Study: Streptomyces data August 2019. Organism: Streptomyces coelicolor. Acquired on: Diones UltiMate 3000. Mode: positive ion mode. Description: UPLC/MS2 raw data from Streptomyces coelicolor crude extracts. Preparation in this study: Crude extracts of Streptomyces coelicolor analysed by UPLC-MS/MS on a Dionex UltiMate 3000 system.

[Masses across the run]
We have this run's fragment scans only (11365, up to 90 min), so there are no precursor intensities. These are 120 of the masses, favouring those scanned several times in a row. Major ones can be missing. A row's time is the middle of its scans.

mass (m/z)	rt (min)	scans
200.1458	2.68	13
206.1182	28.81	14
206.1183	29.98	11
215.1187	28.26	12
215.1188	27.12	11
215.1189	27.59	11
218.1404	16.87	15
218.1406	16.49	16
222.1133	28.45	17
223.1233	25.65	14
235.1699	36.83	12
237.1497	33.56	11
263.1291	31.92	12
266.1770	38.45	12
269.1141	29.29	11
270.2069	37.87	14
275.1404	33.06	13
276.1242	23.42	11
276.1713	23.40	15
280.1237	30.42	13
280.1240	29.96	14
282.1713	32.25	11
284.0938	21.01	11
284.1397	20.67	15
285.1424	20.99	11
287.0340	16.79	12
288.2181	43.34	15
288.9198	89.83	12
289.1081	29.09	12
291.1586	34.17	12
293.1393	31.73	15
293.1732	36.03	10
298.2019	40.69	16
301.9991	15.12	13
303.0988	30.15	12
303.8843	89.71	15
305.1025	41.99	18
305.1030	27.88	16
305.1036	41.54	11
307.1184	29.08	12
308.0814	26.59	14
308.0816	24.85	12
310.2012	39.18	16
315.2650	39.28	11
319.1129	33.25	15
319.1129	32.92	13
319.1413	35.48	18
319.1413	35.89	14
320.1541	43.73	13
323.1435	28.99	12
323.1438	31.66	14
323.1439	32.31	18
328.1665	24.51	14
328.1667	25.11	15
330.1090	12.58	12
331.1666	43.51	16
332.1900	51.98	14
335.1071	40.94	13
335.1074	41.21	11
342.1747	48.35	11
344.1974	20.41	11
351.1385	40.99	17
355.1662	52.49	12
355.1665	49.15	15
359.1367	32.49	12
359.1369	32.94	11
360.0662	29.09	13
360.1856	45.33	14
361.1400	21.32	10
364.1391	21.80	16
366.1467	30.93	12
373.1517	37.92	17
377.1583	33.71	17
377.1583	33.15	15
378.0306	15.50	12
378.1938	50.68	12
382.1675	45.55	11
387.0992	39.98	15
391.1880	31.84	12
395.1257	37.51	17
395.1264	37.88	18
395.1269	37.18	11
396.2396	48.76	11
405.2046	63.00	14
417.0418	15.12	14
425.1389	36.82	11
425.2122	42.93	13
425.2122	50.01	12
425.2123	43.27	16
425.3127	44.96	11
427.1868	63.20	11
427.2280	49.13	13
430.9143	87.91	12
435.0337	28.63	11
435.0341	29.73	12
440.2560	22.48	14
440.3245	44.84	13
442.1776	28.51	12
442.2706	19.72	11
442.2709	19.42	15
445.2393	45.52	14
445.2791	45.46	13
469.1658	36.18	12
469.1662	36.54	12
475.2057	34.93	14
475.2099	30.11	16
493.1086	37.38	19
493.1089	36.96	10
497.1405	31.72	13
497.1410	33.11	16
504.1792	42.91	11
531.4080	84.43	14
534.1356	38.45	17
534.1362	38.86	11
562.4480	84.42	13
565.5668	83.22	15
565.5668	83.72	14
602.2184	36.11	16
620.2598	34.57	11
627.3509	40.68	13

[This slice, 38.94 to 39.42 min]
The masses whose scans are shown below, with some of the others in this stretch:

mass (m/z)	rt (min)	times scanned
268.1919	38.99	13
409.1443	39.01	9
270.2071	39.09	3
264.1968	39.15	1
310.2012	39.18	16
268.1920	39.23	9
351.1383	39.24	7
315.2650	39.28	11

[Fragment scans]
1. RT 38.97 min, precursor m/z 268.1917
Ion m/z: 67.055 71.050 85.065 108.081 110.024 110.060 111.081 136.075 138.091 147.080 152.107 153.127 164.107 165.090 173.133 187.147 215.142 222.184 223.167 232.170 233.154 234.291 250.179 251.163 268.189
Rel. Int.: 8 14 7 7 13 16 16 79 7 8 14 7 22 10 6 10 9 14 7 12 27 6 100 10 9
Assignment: Ion formula C15H26NO3+; adduct and structure open. Estimated probability 0.99.
Peak formulas, by exact mass: m/z 67.055 C5H7+; m/z 71.050 C4H7O+; m/z 85.065 C5H9O+; m/z 108.081 C7H10N+; m/z 110.024 C5H4NO2+; m/z 110.060 C6H8NO+; m/z 111.081 C7H11O+; m/z 136.075 C8H10NO+; m/z 138.091 C8H12NO+; m/z 147.080 C10H11O+; m/z 152.107 C9H14NO+; m/z 153.127 C10H17O+; m/z 164.107 C10H14NO+; m/z 165.090 C10H13O2+; m/z 173.133 C13H17+; m/z 187.147 C14H19+; m/z 215.142 C15H19O+; m/z 222.184 C14H24NO+; m/z 223.167 C14H23O2+; m/z 232.170 C15H22NO+; m/z 233.154 C15H21O2+; m/z 250.179 C15H24NO2+; m/z 251.163 C15H23O3+; m/z 268.189 C15H26NO3+ (precursor)

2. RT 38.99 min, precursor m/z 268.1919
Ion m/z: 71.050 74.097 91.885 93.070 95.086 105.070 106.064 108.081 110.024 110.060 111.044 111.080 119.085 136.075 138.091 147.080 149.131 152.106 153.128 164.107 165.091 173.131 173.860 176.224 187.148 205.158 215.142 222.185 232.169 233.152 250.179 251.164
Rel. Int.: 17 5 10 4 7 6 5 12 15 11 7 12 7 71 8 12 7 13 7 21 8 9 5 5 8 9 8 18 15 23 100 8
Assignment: Ion formula C15H26NO3+; adduct and structure open. Estimated probability 0.99.
Peak formulas, by exact mass: m/z 71.050 C4H7O+; m/z 74.097 C4H12N+; m/z 93.070 C7H9+; m/z 95.086 C7H11+; m/z 105.070 C8H9+; m/z 106.064 C7H8N+; m/z 108.081 C7H10N+; m/z 110.024 C5H4NO2+; m/z 110.060 C6H8NO+; m/z 111.044 C6H7O2+; m/z 111.080 C7H11O+; m/z 119.085 C9H11+; m/z 136.075 C8H10NO+; m/z 138.091 C8H12NO+; m/z 147.080 C10H11O+; m/z 149.131 C11H17+; m/z 152.106 C9H14NO+; m/z 153.128 C10H17O+; m/z 164.107 C10H14NO+; m/z 165.091 C10H13O2+; m/z 173.131 C13H17+; m/z 187.148 C14H19+; m/z 205.158 C14H21O+; m/z 215.142 C15H19O+; m/z 222.185 C14H24NO+; m/z 232.169 C15H22NO+; m/z 233.152 C15H21O2+; m/z 250.179 C15H24NO2+; m/z 251.164 C15H23O3+

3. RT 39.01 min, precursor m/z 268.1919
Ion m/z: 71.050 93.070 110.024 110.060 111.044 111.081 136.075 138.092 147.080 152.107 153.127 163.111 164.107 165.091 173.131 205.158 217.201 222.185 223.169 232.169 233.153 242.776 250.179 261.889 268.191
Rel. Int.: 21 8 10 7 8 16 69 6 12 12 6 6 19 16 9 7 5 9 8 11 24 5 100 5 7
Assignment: Ion formula C15H26NO3+; adduct and structure open. Estimated probability 0.99.
Peak formulas, by exact mass: m/z 71.050 C4H7O+; m/z 93.070 C7H9+; m/z 110.024 C5H4NO2+; m/z 110.060 C6H8NO+; m/z 111.044 C6H7O2+; m/z 111.081 C7H11O+; m/z 136.075 C8H10NO+; m/z 138.092 C8H12NO+; m/z 147.080 C10H11O+; m/z 152.107 C9H14NO+; m/z 153.127 C10H17O+; m/z 163.111 C11H15O+; m/z 164.107 C10H14NO+; m/z 165.091 C10H13O2+; m/z 173.131 C13H17+; m/z 205.158 C14H21O+; m/z 222.185 C14H24NO+; m/z 223.169 C14H23O2+; m/z 232.169 C15H22NO+; m/z 233.153 C15H21O2+; m/z 250.179 C15H24NO2+; m/z 268.191 C15H26NO3+ (precursor)

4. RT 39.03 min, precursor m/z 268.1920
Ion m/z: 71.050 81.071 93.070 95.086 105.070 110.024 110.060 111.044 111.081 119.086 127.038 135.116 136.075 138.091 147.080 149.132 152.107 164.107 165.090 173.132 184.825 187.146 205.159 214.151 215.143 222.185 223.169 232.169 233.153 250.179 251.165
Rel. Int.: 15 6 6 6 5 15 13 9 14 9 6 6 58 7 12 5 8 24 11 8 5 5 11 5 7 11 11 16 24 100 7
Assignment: Ion formula C15H26NO3+; adduct and structure open. Estimated probability 0.99.
Peak formulas, by exact mass: m/z 71.050 C4H7O+; m/z 81.071 C6H9+; m/z 93.070 C7H9+; m/z 95.086 C7H11+; m/z 105.070 C8H9+; m/z 110.024 C5H4NO2+; m/z 110.060 C6H8NO+; m/z 111.044 C6H7O2+; m/z 111.081 C7H11O+; m/z 119.086 C9H11+; m/z 127.038 C6H7O3+; m/z 135.116 C10H15+; m/z 136.075 C8H10NO+; m/z 138.091 C8H12NO+; m/z 147.080 C10H11O+; m/z 149.132 C11H17+; m/z 152.107 C9H14NO+; m/z 164.107 C10H14NO+; m/z 165.090 C10H13O2+; m/z 173.132 C13H17+; m/z 187.146 C14H19+; m/z 205.159 C14H21O+; m/z 215.143 C15H19O+; m/z 222.185 C14H24NO+; m/z 223.169 C14H23O2+; m/z 232.169 C15H22NO+; m/z 233.153 C15H21O2+; m/z 250.179 C15H24NO2+; m/z 251.165 C15H23O3+

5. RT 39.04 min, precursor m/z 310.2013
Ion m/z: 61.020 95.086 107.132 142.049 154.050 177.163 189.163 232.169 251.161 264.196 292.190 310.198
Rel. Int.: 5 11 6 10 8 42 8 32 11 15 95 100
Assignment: Formula only (level 4): C17H27NO4, [M+H]+.
Peak formulas, by exact mass: m/z 95.086 C7H11+; m/z 142.049 C6H8NO3+; m/z 154.050 C7H8NO3+; m/z 177.163 C13H21+; m/z 189.163 C14H21+; m/z 232.169 C15H22NO+; m/z 264.196 C16H26NO2+; m/z 292.190 C17H26NO3+; m/z 310.198 C17H28NO4+ (precursor)

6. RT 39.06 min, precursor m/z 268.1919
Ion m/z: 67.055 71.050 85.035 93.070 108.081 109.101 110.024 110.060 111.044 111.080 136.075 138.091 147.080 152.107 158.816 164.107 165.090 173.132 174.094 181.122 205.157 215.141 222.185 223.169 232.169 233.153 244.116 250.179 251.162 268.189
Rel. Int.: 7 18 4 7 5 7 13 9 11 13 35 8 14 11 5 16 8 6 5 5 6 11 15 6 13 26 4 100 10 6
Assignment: Ion formula C15H26NO3+; adduct and structure open. Estimated probability 0.99.
Peak formulas, by exact mass: m/z 67.055 C5H7+; m/z 71.050 C4H7O+; m/z 93.070 C7H9+; m/z 108.081 C7H10N+; m/z 109.101 C8H13+; m/z 110.024 C5H4NO2+; m/z 110.060 C6H8NO+; m/z 111.044 C6H7O2+; m/z 111.080 C7H11O+; m/z 136.075 C8H10NO+; m/z 138.091 C8H12NO+; m/z 147.080 C10H11O+; m/z 152.107 C9H14NO+; m/z 164.107 C10H14NO+; m/z 165.090 C10H13O2+; m/z 173.132 C13H17+; m/z 181.122 C11H17O2+; m/z 205.157 C14H21O+; m/z 215.141 C15H19O+; m/z 222.185 C14H24NO+; m/z 223.169 C14H23O2+; m/z 232.169 C15H22NO+; m/z 233.153 C15H21O2+; m/z 250.179 C15H24NO2+; m/z 251.162 C15H23O3+; m/z 268.189 C15H26NO3+ (precursor)

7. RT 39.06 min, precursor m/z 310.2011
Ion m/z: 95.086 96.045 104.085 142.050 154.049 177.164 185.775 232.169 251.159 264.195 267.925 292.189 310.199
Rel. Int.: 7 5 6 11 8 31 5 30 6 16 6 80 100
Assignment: Best formula C17H27NO4 as [M+H]+; not identified further.
Peak formulas, by exact mass: m/z 95.086 C7H11+; m/z 96.045 C5H6NO+; m/z 142.050 C6H8NO3+; m/z 154.049 C7H8NO3+; m/z 177.164 C13H21+; m/z 232.169 C15H22NO+; m/z 264.195 C16H26NO2+; m/z 292.189 C17H26NO3+; m/z 310.199 C17H28NO4+ (precursor)

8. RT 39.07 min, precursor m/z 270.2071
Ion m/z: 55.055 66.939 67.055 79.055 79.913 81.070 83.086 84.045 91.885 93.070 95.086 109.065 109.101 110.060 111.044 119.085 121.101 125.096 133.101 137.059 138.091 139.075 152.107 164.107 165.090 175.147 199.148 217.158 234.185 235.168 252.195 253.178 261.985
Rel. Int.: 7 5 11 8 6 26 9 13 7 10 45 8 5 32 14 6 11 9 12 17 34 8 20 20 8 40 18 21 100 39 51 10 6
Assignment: Ion formula C15H28NO3+; adduct and structure open. Estimated probability 1.00.
Peak formulas, by exact mass: m/z 55.055 C4H7+; m/z 67.055 C5H7+; m/z 79.055 C6H7+; m/z 81.070 C6H9+; m/z 83.086 C6H11+; m/z 84.045 C4H6NO+; m/z 93.070 C7H9+; m/z 95.086 C7H11+; m/z 109.065 C7H9O+; m/z 109.101 C8H13+; m/z 110.060 C6H8NO+; m/z 111.044 C6H7O2+; m/z 119.085 C9H11+; m/z 121.101 C9H13+; m/z 125.096 C8H13O+; m/z 133.101 C10H13+; m/z 137.059 C8H9O2+; m/z 138.091 C8H12NO+; m/z 139.075 C8H11O2+; m/z 152.107 C9H14NO+; m/z 175.147 C13H19+; m/z 199.148 C15H19+; m/z 217.158 C15H21O+; m/z 234.185 C15H24NO+; m/z 235.168 C15H23O2+; m/z 252.195 C15H26NO2+; m/z 253.178 C15H25O3+

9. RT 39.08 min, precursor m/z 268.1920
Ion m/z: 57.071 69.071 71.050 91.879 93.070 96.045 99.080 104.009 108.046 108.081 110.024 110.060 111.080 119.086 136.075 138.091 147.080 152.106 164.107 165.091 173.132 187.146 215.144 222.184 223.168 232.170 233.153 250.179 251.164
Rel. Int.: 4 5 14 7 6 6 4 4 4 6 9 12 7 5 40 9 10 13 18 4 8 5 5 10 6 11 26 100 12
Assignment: Ion formula C15H26NO3+; adduct and structure open. Estimated probability 0.99.
Peak formulas, by exact mass: m/z 69.071 C5H9+; m/z 71.050 C4H7O+; m/z 93.070 C7H9+; m/z 96.045 C5H6NO+; m/z 99.080 C6H11O+; m/z 108.081 C7H10N+; m/z 110.024 C5H4NO2+; m/z 110.060 C6H8NO+; m/z 111.080 C7H11O+; m/z 119.086 C9H11+; m/z 136.075 C8H10NO+; m/z 138.091 C8H12NO+; m/z 147.080 C10H11O+; m/z 152.106 C9H14NO+; m/z 164.107 C10H14NO+; m/z 165.091 C10H13O2+; m/z 173.132 C13H17+; m/z 187.146 C14H19+; m/z 215.144 C15H19O+; m/z 222.184 C14H24NO+; m/z 223.168 C14H23O2+; m/z 232.170 C15H22NO+; m/z 233.153 C15H21O2+; m/z 250.179 C15H24NO2+; m/z 251.164 C15H23O3+

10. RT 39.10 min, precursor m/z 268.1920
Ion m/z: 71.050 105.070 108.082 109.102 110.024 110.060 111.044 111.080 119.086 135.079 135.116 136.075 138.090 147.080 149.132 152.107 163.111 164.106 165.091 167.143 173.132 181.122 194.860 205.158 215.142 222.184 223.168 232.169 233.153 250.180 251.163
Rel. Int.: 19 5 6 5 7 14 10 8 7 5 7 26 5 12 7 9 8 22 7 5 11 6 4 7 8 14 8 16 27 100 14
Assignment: Ion formula C15H26NO3+; adduct and structure open. Estimated probability 0.99.
Peak formulas, by exact mass: m/z 71.050 C4H7O+; m/z 105.070 C8H9+; m/z 108.082 C7H10N+; m/z 109.102 C8H13+; m/z 110.024 C5H4NO2+; m/z 110.060 C6H8NO+; m/z 111.044 C6H7O2+; m/z 111.080 C7H11O+; m/z 119.086 C9H11+; m/z 135.079 C9H11O+; m/z 135.116 C10H15+; m/z 136.075 C8H10NO+; m/z 138.090 C8H12NO+; m/z 147.080 C10H11O+; m/z 149.132 C11H17+; m/z 152.107 C9H14NO+; m/z 163.111 C11H15O+; m/z 164.106 C10H14NO+; m/z 165.091 C10H13O2+; m/z 167.143 C11H19O+; m/z 173.132 C13H17+; m/z 181.122 C11H17O2+; m/z 205.158 C14H21O+; m/z 215.142 C15H19O+; m/z 222.184 C14H24NO+; m/z 223.168 C14H23O2+; m/z 232.169 C15H22NO+; m/z 233.153 C15H21O2+; m/z 250.180 C15H24NO2+; m/z 251.163 C15H23O3+

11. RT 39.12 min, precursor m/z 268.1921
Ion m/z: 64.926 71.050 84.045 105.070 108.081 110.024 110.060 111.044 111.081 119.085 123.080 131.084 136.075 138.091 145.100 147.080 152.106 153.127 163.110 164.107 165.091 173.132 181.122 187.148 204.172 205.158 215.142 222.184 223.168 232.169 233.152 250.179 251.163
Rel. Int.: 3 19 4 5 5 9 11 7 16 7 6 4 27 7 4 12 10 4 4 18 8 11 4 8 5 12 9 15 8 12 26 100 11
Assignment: C15H26NO3+; most likely C15H25NO3 as [M+H]+. No structure assigned. Estimated probability 0.83.
Peak formulas, by exact mass: m/z 71.050 C4H7O+; m/z 105.070 C8H9+; m/z 108.081 C7H10N+; m/z 110.024 C5H4NO2+; m/z 110.060 C6H8NO+; m/z 111.044 C6H7O2+; m/z 111.081 C7H11O+; m/z 119.085 C9H11+; m/z 123.080 C8H11O+; m/z 131.084 C10H11+; m/z 136.075 C8H10NO+; m/z 138.091 C8H12NO+; m/z 145.100 C11H13+; m/z 147.080 C10H11O+; m/z 152.106 C9H14NO+; m/z 153.127 C10H17O+; m/z 163.110 C11H15O+; m/z 164.107 C10H14NO+; m/z 165.091 C10H13O2+; m/z 173.132 C13H17+; m/z 181.122 C11H17O2+; m/z 187.148 C14H19+; m/z 205.158 C14H21O+; m/z 215.142 C15H19O+; m/z 222.184 C14H24NO+; m/z 223.168 C14H23O2+; m/z 232.169 C15H22NO+; m/z 233.152 C15H21O2+; m/z 250.179 C15H24NO2+; m/z 251.163 C15H23O3+

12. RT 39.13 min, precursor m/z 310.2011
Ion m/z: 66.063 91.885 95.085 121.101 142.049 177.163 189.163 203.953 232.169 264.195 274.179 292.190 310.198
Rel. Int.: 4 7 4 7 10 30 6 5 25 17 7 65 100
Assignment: Best formula C17H27NO4 as [M+H]+; not identified further.
Peak formulas, by exact mass: m/z 95.085 C7H11+; m/z 121.101 C9H13+; m/z 142.049 C6H8NO3+; m/z 177.163 C13H21+; m/z 189.163 C14H21+; m/z 232.169 C15H22NO+; m/z 264.195 C16H26NO2+; m/z 274.179 C17H24NO2+; m/z 292.190 C17H26NO3+; m/z 310.198 C17H28NO4+ (precursor)

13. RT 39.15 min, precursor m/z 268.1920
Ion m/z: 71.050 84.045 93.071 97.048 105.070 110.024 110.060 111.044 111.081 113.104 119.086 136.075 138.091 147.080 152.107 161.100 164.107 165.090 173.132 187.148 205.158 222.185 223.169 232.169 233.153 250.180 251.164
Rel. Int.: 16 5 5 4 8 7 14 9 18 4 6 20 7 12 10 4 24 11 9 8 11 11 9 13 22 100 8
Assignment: C15H26NO3+; most likely C15H25NO3 as [M+H]+. No structure assigned. Estimated probability 0.83.
Peak formulas, by exact mass: m/z 71.050 C4H7O+; m/z 84.045 C4H6NO+; m/z 93.071 C7H9+; m/z 105.070 C8H9+; m/z 110.024 C5H4NO2+; m/z 110.060 C6H8NO+; m/z 111.044 C6H7O2+; m/z 111.081 C7H11O+; m/z 119.086 C9H11+; m/z 136.075 C8H10NO+; m/z 138.091 C8H12NO+; m/z 147.080 C10H11O+; m/z 152.107 C9H14NO+; m/z 164.107 C10H14NO+; m/z 165.090 C10H13O2+; m/z 173.132 C13H17+; m/z 187.148 C14H19+; m/z 205.158 C14H21O+; m/z 222.185 C14H24NO+; m/z 223.169 C14H23O2+; m/z 232.169 C15H22NO+; m/z 233.153 C15H21O2+; m/z 250.180 C15H24NO2+; m/z 251.164 C15H23O3+

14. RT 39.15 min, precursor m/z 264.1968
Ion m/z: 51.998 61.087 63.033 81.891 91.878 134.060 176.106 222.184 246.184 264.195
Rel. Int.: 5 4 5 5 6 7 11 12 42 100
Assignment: Ion formula C16H26NO2+; adduct and structure open. Estimated probability 0.93.
Peak formulas, by exact mass: m/z 134.060 C8H8NO+; m/z 176.106 C11H14NO+; m/z 222.184 C14H24NO+; m/z 246.184 C16H24NO+; m/z 264.195 C16H26NO2+ (precursor)

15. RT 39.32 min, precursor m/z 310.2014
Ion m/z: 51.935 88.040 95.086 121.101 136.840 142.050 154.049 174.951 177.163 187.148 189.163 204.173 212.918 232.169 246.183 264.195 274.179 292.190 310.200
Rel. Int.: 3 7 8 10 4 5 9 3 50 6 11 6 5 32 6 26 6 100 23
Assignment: Tentative composition C15H29NNaO4+. This ion alone may not settle the call. Estimated probability 0.62.
Peak formulas, by exact mass: m/z 88.040 C3H6NO2+; m/z 95.086 C7H11+; m/z 121.101 C9H13+; m/z 142.050 C6H8NO3+; m/z 177.163 C13H21+; m/z 187.148 C14H19+; m/z 189.163 C14H21+; m/z 246.183 C14H25NNaO+; m/z 264.195 C14H27NNaO2+; m/z 292.190 C15H27NNaO3+; m/z 310.200 C15H29NNaO4+ (precursor)

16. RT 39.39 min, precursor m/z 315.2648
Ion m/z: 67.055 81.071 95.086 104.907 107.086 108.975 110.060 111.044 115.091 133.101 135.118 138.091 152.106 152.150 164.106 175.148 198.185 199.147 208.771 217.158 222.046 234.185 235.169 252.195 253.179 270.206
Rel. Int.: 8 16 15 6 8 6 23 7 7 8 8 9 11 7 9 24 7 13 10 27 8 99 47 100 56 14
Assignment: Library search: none. Ranked ion formulas (unconfirmed): C17H35N2O3+ 0.16. Mass differences fit C2H7N to 270.206. By mass alone: 135.118 C10H15+, 107.086 C8H11+, 95.086 C7H11+, 81.071 C6H9+, 67.055 C5H7+.

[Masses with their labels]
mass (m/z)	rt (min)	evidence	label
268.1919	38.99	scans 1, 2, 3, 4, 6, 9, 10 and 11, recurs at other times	probably C15H25NO3 [M+H]+ (perhaps background, or a peak's tail)
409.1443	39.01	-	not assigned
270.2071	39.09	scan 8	C15H28NO3+
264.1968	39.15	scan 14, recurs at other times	C16H26NO2+ (perhaps background, or a peak's tail)
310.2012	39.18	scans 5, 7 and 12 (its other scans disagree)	probably C17H27NO4 [M+H]+
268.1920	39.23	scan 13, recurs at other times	probably C15H25NO3 [M+H]+ (perhaps background, or a peak's tail)
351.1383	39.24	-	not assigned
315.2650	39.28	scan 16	not assigned